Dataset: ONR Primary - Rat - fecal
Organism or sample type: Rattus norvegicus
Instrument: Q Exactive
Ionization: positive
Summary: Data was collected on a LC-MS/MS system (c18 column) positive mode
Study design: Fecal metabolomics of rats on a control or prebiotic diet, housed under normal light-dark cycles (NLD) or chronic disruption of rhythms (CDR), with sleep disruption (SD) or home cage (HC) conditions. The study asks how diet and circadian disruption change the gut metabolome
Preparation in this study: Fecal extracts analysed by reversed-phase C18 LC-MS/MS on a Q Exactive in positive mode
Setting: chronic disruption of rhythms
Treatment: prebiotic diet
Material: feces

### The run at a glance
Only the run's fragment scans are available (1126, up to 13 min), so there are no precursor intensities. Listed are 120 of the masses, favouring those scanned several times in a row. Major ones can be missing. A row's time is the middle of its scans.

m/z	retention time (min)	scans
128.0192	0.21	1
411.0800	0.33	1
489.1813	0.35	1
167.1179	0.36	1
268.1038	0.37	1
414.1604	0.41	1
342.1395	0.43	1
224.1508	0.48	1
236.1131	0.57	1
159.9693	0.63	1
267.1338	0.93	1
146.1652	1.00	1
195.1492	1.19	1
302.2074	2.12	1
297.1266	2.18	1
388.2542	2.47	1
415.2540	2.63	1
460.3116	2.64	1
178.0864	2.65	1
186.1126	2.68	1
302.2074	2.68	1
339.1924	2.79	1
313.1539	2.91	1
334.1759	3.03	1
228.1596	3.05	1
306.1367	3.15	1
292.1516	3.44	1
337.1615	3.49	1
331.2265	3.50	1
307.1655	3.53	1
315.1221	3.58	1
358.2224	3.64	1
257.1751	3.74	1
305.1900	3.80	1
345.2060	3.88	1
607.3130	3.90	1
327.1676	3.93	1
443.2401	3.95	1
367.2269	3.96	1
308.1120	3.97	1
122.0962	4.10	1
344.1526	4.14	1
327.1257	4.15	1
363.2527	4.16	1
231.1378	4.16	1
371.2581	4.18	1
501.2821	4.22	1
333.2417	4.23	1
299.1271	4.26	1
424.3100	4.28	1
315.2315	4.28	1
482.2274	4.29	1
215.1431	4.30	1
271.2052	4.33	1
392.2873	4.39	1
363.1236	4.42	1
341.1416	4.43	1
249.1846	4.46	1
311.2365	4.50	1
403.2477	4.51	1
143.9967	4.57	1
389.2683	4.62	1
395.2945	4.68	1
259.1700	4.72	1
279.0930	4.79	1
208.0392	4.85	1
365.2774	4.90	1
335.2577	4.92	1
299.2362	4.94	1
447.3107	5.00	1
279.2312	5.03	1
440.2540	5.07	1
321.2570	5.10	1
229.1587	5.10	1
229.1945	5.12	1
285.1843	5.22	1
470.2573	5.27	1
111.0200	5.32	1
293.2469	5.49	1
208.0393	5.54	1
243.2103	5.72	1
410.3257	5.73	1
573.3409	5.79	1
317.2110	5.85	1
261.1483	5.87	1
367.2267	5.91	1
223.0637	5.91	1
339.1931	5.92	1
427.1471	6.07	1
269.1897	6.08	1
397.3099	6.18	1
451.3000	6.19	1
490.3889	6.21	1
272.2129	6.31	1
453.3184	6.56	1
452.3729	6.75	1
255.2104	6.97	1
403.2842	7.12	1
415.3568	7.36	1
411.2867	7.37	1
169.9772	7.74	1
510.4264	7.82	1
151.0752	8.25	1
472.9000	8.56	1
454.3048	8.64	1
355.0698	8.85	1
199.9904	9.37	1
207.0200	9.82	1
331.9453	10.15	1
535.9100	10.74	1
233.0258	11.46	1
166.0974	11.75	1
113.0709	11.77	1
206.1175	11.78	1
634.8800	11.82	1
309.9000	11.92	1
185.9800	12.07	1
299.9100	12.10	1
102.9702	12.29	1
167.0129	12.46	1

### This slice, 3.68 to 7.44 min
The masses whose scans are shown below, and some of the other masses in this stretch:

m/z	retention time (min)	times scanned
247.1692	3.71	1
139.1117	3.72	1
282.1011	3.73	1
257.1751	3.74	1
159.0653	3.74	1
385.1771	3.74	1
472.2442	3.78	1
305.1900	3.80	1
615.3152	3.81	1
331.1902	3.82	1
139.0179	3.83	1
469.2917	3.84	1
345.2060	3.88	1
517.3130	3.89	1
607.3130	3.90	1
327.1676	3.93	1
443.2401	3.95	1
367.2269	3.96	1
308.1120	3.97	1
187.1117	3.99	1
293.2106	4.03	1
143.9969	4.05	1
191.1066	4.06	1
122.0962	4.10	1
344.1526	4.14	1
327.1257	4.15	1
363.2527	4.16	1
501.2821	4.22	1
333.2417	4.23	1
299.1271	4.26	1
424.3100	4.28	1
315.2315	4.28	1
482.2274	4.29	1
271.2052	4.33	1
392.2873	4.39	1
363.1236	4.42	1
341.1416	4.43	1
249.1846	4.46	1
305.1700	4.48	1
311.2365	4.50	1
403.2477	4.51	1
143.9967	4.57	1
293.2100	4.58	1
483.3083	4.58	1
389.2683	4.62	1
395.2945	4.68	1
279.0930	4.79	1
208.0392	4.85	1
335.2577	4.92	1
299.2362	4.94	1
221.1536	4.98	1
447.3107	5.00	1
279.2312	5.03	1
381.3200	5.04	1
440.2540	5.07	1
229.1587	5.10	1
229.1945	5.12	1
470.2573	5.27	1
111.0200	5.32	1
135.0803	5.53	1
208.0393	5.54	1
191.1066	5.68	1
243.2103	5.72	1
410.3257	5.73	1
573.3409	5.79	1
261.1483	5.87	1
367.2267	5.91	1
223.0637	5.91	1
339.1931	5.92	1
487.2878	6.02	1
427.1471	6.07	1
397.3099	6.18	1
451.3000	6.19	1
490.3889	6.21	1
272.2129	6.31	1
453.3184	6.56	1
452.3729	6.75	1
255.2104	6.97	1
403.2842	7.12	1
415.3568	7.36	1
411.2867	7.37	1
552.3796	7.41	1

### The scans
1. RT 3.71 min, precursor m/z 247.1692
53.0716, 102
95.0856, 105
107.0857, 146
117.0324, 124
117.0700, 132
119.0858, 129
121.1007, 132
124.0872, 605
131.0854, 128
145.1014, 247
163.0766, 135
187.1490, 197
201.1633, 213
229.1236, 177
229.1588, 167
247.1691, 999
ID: The ion is C16H23O2+. Estimated probability 0.97.
Fragment ions: 95.0856 = C7H11+; 107.0857 = C8H11+; 117.0700 = C9H9+; 119.0858 = C9H11+; 121.1007 = C9H13+; 131.0854 = C10H11+; 145.1014 = C11H13+; 187.1490 = C14H19+ loss of C2H4O2; 201.1633 = C15H21+ loss of CH2O2; 229.1588 = C16H21O+ loss of H2O; 247.1691 = precursor

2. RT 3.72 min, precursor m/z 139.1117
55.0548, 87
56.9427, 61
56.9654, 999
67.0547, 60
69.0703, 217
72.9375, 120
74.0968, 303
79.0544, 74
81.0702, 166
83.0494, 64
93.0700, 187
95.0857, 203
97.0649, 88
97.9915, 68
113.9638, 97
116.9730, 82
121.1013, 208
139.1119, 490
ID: The ion is C9H15O+.

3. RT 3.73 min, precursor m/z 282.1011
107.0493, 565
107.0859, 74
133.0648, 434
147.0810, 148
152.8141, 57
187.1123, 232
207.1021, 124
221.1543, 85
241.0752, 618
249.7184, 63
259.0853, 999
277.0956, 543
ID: Small ions: 107.0859 C8H11+, 107.0493 C7H7O+.

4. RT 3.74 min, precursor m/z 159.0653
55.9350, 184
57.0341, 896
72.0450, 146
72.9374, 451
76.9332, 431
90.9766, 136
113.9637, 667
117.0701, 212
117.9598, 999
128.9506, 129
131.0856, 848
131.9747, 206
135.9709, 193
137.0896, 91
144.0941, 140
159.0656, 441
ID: Tentative composition C7H11O4+. This scan alone may not settle the call.

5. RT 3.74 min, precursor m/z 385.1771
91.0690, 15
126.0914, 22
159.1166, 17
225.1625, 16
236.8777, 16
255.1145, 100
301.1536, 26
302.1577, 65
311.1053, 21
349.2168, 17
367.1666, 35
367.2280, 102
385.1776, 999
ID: Mass differences fit H2O to 367.1666. Small ions: 159.1166 C12H15+, 126.0914 C7H12NO+.

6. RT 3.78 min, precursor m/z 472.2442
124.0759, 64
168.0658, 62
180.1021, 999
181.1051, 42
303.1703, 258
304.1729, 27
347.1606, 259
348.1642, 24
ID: Tentative composition C25H34N3O6+. This scan alone may not settle the call. Estimated probability 0.89.
Fragment ions: 124.0759 = C7H10NO+; 168.0658 = C8H10NO3+; 180.1021 = C10H14NO2+; 303.1703 = C17H23N2O3+; 347.1606 = C18H23N2O5+

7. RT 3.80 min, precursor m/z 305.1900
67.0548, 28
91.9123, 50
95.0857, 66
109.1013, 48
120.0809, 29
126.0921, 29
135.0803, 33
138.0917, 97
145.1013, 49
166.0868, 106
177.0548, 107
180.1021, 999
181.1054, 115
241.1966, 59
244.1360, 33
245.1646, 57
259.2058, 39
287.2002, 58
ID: Small ions: 95.0857 C7H11+.

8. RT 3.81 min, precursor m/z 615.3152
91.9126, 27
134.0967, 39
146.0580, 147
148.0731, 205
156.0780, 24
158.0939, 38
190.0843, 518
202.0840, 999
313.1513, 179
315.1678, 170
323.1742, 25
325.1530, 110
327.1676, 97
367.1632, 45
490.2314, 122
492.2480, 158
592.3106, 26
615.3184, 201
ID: Tentatively Urobilinogen, CCC1=C(C)C(Cc2[nH]c(Cc3[nH]c(CC4NC(=O)C(C)=C4CC)c(C)c3CCC(=O)O)c(CCC(=O)O)c2C)NC1=O (C33H44N4O6, [M+Na]+). Estimated probability 0.67. Likely class: Tetrapyrroles and derivatives.
Structure candidates for C33H44N4O6 [M+Na]+, most likely first: Urobilinogen, CCC1=C(C)C(Cc2[nH]c(Cc3[nH]c(CC4NC(=O)C(C)=C4CC)c(C)c3CCC(=O)O)c(CCC(=O)O)c2C)NC1=O (0.67); CCC1=C(C)C(Cc2[nH]c(Cc3[nH]c(CC4NC(=O)C(CC)=C4C)c(C)c3CCC(=O)O)c(CCC(=O)O)c2C)NC1=O (0.08); other (0.25)
Fragment ions: 146.0580 = C7H9NNaO+; 148.0731 = C7H11NNaO+; 190.0843 = C9H13NNaO2+; 202.0840 = C10H13NNaO2+; 325.1530 = C17H22N2NaO3+; 490.2314 = C26H33N3NaO5+; 615.3184 = precursor

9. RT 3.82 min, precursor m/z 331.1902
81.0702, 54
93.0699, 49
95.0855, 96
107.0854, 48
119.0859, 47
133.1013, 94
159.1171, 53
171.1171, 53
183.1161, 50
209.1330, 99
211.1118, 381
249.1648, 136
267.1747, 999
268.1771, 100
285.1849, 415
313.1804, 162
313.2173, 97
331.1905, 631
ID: Tentatively 15-Hydroxy-7-oxodehydroabietic acid, CC(C)(O)c1ccc2c(c1)C(=O)CC1C(C)(C(=O)O)CCCC21C or a related isomer (C20H26O4, [M+H]+). Estimated probability 0.65. Likely class: Prenol lipids.
Structure candidates for C20H26O4 [M+H]+, most likely first: 15-Hydroxy-7-oxodehydroabietic acid, CC(C)(O)c1ccc2c(c1)C(=O)CC1C(C)(C(=O)O)CCCC21C (0.23); C=C(CO)c1ccc2c(c1)C(O)CC1C(C)(C(=O)O)CCCC21C (0.12); other (0.65)
Fragment ions: 81.0702 = C6H9+; 93.0699 = C7H9+; 95.0855 = C7H11+; 107.0854 = C8H11+; 119.0859 = C9H11+; 133.1013 = C10H13+; 159.1171 = C12H15+; 171.1171 = C13H15+; 183.1161 = C14H15+; 209.1330 = C16H17+; 211.1118 = C15H15O+; 249.1648 = C19H21+; 267.1747 = C19H23O+ loss of CH2O2 + H2O; 285.1849 = C19H25O2+ loss of CH2O2; 313.1804 = C20H25O3+ loss of H2O; 331.1905 = precursor

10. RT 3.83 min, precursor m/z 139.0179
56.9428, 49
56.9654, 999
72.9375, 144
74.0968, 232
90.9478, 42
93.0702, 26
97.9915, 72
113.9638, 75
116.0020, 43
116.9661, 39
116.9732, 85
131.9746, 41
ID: Likely inorganic or metal-containing ion. Estimated probability 0.80.

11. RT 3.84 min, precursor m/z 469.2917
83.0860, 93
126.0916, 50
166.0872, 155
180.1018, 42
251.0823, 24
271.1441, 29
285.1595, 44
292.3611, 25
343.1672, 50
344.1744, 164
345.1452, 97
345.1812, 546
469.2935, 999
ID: Tentative composition C27H42NaO5+. This ion alone may not settle the call.

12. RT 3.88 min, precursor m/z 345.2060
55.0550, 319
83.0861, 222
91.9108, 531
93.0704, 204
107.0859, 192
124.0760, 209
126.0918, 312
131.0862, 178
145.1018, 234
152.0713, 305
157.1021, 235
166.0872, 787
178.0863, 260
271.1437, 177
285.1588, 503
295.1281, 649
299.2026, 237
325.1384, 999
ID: Tentative composition C21H29O4+.

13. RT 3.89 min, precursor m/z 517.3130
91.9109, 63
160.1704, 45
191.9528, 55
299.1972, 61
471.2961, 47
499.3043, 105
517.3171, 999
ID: Tentative composition C28H46NaO7+.

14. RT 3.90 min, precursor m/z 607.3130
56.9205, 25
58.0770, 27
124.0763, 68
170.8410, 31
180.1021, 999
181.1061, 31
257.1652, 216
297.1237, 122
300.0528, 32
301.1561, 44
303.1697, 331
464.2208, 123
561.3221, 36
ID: Likely formula C33H42N4O7 ([M+H]+, ion C33H43N4O7+). Estimated probability 0.70.
Fragment ions: 124.0763 = C7H10NO+; 180.1021 = C10H14NO2+; 257.1652 = C16H21N2O+; 297.1237 = C17H17N2O3+; 301.1561 = C17H21N2O3+; 303.1697 = C17H23N2O3+

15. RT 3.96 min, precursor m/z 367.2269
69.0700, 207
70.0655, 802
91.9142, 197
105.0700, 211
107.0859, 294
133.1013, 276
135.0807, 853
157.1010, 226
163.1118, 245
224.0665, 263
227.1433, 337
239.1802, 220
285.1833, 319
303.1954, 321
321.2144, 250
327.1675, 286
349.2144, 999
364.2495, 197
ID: Small ions: 163.1118 C11H15O+, 157.1010 C12H13+, 135.0807 C9H11O+, 133.1013 C10H13+, 107.0859 C8H11+, 105.0700 C8H9+, 70.0655 C4H8N+, 69.0700 C5H9+.

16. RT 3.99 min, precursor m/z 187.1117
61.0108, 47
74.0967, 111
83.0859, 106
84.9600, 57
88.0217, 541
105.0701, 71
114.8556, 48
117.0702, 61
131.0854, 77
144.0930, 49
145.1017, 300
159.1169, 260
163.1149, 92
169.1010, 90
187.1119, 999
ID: Tentative composition C13H15O+. Estimated probability 0.78.
Fragment ions: 83.0859 = C6H11+; 105.0701 = C8H9+ loss of C5H6O; 117.0702 = C9H9+ loss of C4H6O; 131.0854 = C10H11+ loss of C3H4O; 145.1017 = C11H13+ loss of C2H2O; 159.1169 = C12H15+ loss of CO; 169.1010 = C13H13+ loss of H2O; 187.1119 = precursor

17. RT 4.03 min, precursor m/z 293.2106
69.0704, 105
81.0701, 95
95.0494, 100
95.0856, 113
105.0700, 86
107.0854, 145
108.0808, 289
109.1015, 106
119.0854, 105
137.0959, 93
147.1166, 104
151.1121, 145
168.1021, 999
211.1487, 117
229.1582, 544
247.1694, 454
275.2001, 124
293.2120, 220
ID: The ion is C18H29O3+. Estimated probability 1.00.
Fragment ions: 69.0704 = C5H9+; 81.0701 = C6H9+; 95.0494 = C6H7O+; 95.0856 = C7H11+; 105.0700 = C8H9+; 107.0854 = C8H11+; 109.1015 = C8H13+; 119.0854 = C9H11+; 137.0959 = C9H13O+; 147.1166 = C11H15+; 151.1121 = C10H15O+; 211.1487 = C16H19+; 229.1582 = C16H21O+; 247.1694 = C16H23O2+ loss of C2H6O; 275.2001 = C18H27O2+ loss of H2O; 293.2120 = precursor

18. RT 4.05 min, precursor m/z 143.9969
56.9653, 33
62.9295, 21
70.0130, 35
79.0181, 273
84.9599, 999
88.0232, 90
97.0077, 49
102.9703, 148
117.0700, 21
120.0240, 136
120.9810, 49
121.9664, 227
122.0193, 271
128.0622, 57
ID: Likely inorganic or metal-containing ion. This scan alone may not settle the call. Estimated probability 0.78.

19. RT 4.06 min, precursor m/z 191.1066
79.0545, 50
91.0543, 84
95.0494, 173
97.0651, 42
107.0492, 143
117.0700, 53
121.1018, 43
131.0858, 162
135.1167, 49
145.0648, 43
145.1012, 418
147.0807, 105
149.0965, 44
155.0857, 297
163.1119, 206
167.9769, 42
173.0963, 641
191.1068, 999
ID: The ion is C12H15O2+. Estimated probability 1.00.
Structure candidates, most likely first: CCC=Cc1oc(O)c2c1CCC=C2 as [M+H]+ (0.09); O=C1CC2CCC(=O)C2CC=CCCO1 as [M+H-H2O]+ (0.05); O=C(O)CCCCCCC1=CC=CC1=O as [M+H-H2O]+ (in silico) (0.04); other (0.82)
Fragment ions: 79.0545 = C6H7+; 91.0543 = C7H7+; 95.0494 = C6H7O+ loss of C6H8O; 97.0651 = C6H9O+ loss of C6H6O; 107.0492 = C7H7O+ loss of C5H8O; 117.0700 = C9H9+ loss of C3H6O2; 121.1018 = C9H13+ loss of C3H2O2; 131.0858 = C10H11+ loss of C2H4O2; 135.1167 = C10H15+ loss of C2O2; 145.0648 = C10H9O+ loss of C2H6O; 145.1012 = C11H13+ loss of CH2O2; 147.0807 = C10H11O+ loss of C2H4O; 149.0965 = C10H13O+ loss of C2H2O; 155.0857 = C12H11+ loss of 2 H2O; 163.1119 = C11H15O+ loss of CO; 173.0963 = C12H13O+ loss of H2O; 191.1068 = precursor

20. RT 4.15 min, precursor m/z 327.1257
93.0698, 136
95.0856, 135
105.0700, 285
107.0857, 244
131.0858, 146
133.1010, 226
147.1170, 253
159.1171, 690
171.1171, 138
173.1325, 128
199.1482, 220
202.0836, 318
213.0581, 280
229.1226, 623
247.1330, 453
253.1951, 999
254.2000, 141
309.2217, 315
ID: Likely formula C16H22O5S ([M+H]+, ion C16H23O5S+). This ion alone may not settle the call. Estimated probability 0.87.
Fragment ions: 93.0698 = C7H9+; 95.0856 = C7H11+; 105.0700 = C8H9+; 107.0857 = C8H11+; 131.0858 = C10H11+; 133.1010 = C10H13+; 147.1170 = C11H15+; 159.1171 = C12H15+; 171.1171 = C13H15+; 173.1325 = C13H17+; 199.1482 = C15H19+; 213.0581 = C10H13O3S+; 229.1226 = C15H17O2+; 247.1330 = C15H19O3+ loss of CH4O2S

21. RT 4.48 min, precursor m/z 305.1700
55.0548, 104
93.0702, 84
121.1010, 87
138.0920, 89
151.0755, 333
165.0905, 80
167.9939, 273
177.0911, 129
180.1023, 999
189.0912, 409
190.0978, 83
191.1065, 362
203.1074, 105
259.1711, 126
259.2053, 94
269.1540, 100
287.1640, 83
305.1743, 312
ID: Small ions: 138.0920 C8H12NO+, 121.1010 C9H13+, 93.0702 C7H9+, 55.0548 C4H7+. Tentative formulas, best first: C13H25N2O6+, score 0.32.

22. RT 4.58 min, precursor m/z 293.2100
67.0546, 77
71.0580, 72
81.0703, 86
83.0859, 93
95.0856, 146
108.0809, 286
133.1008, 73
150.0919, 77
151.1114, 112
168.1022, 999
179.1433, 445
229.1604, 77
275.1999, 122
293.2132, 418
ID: Tentative composition C18H29O3+. This scan alone may not settle the call.

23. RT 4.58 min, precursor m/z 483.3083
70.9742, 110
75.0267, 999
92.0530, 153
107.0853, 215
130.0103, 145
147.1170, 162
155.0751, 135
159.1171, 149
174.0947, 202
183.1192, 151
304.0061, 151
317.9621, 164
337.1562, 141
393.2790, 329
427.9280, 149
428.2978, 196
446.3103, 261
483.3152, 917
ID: Tentative composition C28H44NaO5+. This ion alone may not settle the call.

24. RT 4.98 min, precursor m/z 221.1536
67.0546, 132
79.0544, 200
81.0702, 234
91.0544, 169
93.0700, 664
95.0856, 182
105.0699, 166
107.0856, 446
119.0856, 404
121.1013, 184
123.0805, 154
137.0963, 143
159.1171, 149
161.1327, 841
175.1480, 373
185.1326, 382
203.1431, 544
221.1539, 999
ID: The ion is C14H21O2+. Estimated probability 1.00.
Fragment ions: 67.0546 = C5H7+; 79.0544 = C6H7+; 81.0702 = C6H9+; 91.0544 = C7H7+; 93.0700 = C7H9+; 95.0856 = C7H11+; 105.0699 = C8H9+; 107.0856 = C8H11+; 119.0856 = C9H11+; 121.1013 = C9H13+; 123.0805 = C8H11O+ loss of C6H10O; 137.0963 = C9H13O+ loss of C5H8O; 159.1171 = C12H15+ loss of C2H6O2; 161.1327 = C12H17+ loss of C2H4O2; 175.1480 = C13H19+ loss of CH2O2; 185.1326 = C14H17+ loss of 2 H2O; 203.1431 = C14H19O+ loss of H2O; 221.1539 = precursor

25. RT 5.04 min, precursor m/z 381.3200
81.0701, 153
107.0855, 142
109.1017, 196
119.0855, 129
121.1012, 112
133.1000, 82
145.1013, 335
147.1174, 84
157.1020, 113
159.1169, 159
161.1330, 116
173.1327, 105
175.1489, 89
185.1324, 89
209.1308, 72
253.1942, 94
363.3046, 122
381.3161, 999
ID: Small ions: 173.1327 C13H17+, 161.1330 C12H17+, 159.1169 C12H15+, 157.1020 C12H13+, 147.1174 C11H15+, 145.1013 C11H13+, 121.1012 C9H13+, 119.0855 C9H11+, 109.1017 C8H13+, 107.0855 C8H11+, 81.0701 C6H9+.

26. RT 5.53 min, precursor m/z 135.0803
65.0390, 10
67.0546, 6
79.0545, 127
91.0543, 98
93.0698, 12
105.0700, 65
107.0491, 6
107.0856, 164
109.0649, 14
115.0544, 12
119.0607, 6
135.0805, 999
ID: The ion is C9H11O+. Estimated probability 1.00.
Fragment ions: 65.0390 = C5H5+ loss of C4H6O; 79.0545 = C6H7+ loss of C3H4O; 91.0543 = C7H7+ loss of C2H4O; 93.0698 = C7H9+ loss of C2H2O; 105.0700 = C8H9+ loss of CH2O; 107.0856 = C8H11+ loss of CO; 109.0649 = C7H9O+ loss of C2H2; 135.0805 = precursor

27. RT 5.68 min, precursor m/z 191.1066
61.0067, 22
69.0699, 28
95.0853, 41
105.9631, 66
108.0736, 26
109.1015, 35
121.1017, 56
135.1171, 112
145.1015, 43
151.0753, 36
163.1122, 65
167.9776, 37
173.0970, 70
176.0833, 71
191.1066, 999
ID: The ion is C12H15O2+. Estimated probability 0.99.
Fragment ions: 69.0699 = C5H9+; 95.0853 = C7H11+ loss of C5H4O2; 109.1015 = C8H13+ loss of C4H2O2; 121.1017 = C9H13+ loss of C3H2O2; 135.1171 = C10H15+ loss of C2O2; 145.1015 = C11H13+ loss of CH2O2; 151.0753 = C9H11O2+ loss of C3H4; 163.1122 = C11H15O+ loss of CO; 173.0970 = C12H13O+ loss of H2O; 176.0833 = C11H12O2+•; 191.1066 = precursor

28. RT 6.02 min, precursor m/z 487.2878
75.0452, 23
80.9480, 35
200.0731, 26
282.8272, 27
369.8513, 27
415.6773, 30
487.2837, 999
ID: Tentative composition C27H44NaO4S+. This ion alone may not settle the call.

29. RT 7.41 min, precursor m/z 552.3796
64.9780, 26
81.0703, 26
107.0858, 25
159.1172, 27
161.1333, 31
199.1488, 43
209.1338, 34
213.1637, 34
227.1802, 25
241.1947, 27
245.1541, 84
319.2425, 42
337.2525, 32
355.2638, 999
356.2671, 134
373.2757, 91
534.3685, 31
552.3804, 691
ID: Tentative composition C33H50N3O4+. Estimated probability 0.53.
Fragment ions: 199.1488 = C15H19+; 245.1541 = C16H21O2+; 319.2425 = C24H31+; 355.2638 = C24H35O2+; 373.2757 = C24H37O3+; 552.3804 = precursor

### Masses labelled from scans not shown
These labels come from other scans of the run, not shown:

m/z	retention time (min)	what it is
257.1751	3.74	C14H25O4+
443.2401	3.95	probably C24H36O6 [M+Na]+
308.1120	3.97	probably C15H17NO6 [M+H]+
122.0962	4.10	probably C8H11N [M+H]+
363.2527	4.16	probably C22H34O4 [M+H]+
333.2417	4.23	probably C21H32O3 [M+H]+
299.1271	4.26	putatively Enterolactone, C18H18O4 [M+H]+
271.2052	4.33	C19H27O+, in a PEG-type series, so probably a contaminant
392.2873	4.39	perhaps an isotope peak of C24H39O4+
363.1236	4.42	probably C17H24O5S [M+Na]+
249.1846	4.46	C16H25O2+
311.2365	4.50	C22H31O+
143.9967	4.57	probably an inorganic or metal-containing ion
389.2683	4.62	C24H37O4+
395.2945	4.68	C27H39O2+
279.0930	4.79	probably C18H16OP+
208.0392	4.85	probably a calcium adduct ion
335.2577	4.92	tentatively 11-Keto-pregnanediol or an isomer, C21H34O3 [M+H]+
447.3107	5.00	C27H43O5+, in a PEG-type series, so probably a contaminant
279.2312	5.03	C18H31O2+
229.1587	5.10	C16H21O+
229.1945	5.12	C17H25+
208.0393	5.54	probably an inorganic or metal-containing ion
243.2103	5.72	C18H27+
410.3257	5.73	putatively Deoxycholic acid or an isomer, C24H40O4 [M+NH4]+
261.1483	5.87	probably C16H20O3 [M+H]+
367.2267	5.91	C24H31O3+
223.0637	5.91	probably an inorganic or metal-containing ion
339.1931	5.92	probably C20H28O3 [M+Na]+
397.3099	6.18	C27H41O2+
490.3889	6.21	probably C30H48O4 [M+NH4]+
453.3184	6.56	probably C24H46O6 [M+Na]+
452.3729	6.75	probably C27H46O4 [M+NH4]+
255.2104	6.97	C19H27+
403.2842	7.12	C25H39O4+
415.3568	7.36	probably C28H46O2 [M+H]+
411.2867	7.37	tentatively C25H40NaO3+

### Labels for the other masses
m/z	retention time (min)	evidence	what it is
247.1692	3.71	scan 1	C16H23O2+
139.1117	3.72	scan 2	probably C9H15O+
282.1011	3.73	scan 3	unassigned
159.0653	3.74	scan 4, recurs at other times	tentatively C7H11O4+ (perhaps background, or a peak's tail)
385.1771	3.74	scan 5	unassigned
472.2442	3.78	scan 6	tentatively C25H34N3O6+
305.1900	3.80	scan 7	unassigned
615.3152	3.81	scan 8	tentatively Urobilinogen, C33H44N4O6 [M+Na]+
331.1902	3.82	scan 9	tentatively 15-Hydroxy-7-oxodehydroabietic acid or an isomer, C20H26O4 [M+H]+
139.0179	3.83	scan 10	probably an inorganic or metal-containing ion
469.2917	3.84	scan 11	tentatively C27H42NaO5+
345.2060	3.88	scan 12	tentatively C21H29O4+
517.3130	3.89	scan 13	tentatively C28H46NaO7+
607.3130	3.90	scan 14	probably C33H42N4O7 [M+H]+
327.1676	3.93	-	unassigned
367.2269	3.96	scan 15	unassigned
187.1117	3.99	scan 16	tentatively C13H15O+
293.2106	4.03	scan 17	C18H29O3+
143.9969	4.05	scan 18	probably an inorganic or metal-containing ion
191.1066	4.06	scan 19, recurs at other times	C12H15O2+ (perhaps background, or a peak's tail)
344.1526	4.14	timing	probably [M+NH4]+ of the molecule that gives 327.1257 (C16H22O5S)
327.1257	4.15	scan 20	probably C16H22O5S [M+H]+
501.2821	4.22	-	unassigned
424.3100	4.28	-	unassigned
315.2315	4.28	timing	probably [M+H-H2O]+ of the molecule that gives 333.2417 (C21H32O3)
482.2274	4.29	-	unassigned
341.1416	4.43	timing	probably [M+H]+ of the molecule that gives 363.1236 (C17H24O5S)
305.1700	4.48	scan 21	unassigned
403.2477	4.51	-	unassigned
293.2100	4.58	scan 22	tentatively C18H29O3+
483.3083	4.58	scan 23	tentatively C28H44NaO5+
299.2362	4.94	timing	probably [M+H-2H2O]+ of the molecule that gives 335.2577 (tentatively 11-Keto-pregnanediol or an isomer)
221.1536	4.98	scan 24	C14H21O2+
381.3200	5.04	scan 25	unassigned
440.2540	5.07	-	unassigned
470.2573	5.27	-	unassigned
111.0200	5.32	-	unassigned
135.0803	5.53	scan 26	C9H11O+
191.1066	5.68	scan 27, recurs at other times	C12H15O2+ (perhaps background, or a peak's tail)
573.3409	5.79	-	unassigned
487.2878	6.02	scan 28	tentatively C27H44NaO4S+
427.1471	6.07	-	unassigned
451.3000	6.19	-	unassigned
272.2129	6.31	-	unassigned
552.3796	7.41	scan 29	tentatively C33H50N3O4+

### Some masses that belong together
- At 4.15 min, 2 masses probably come from one molecule, C16H22O5S: 327.1257 [M+H]+ and 344.1526 [M+NH4]+.
- At 4.23 min, 2 masses probably come from one molecule, C21H32O3: 333.2417 [M+H]+ and 315.2315 [M+H-H2O]+.
- At 4.42 min, 2 masses probably come from one molecule, C17H24O5S: 363.1236 [M+Na]+ and 341.1416 [M+H]+.
- At 4.92 min, 2 masses probably come from one molecule, tentatively 11-Keto-pregnanediol or an isomer (C21H34O3): 335.2577 [M+H]+ and 299.2362 [M+H-2H2O]+.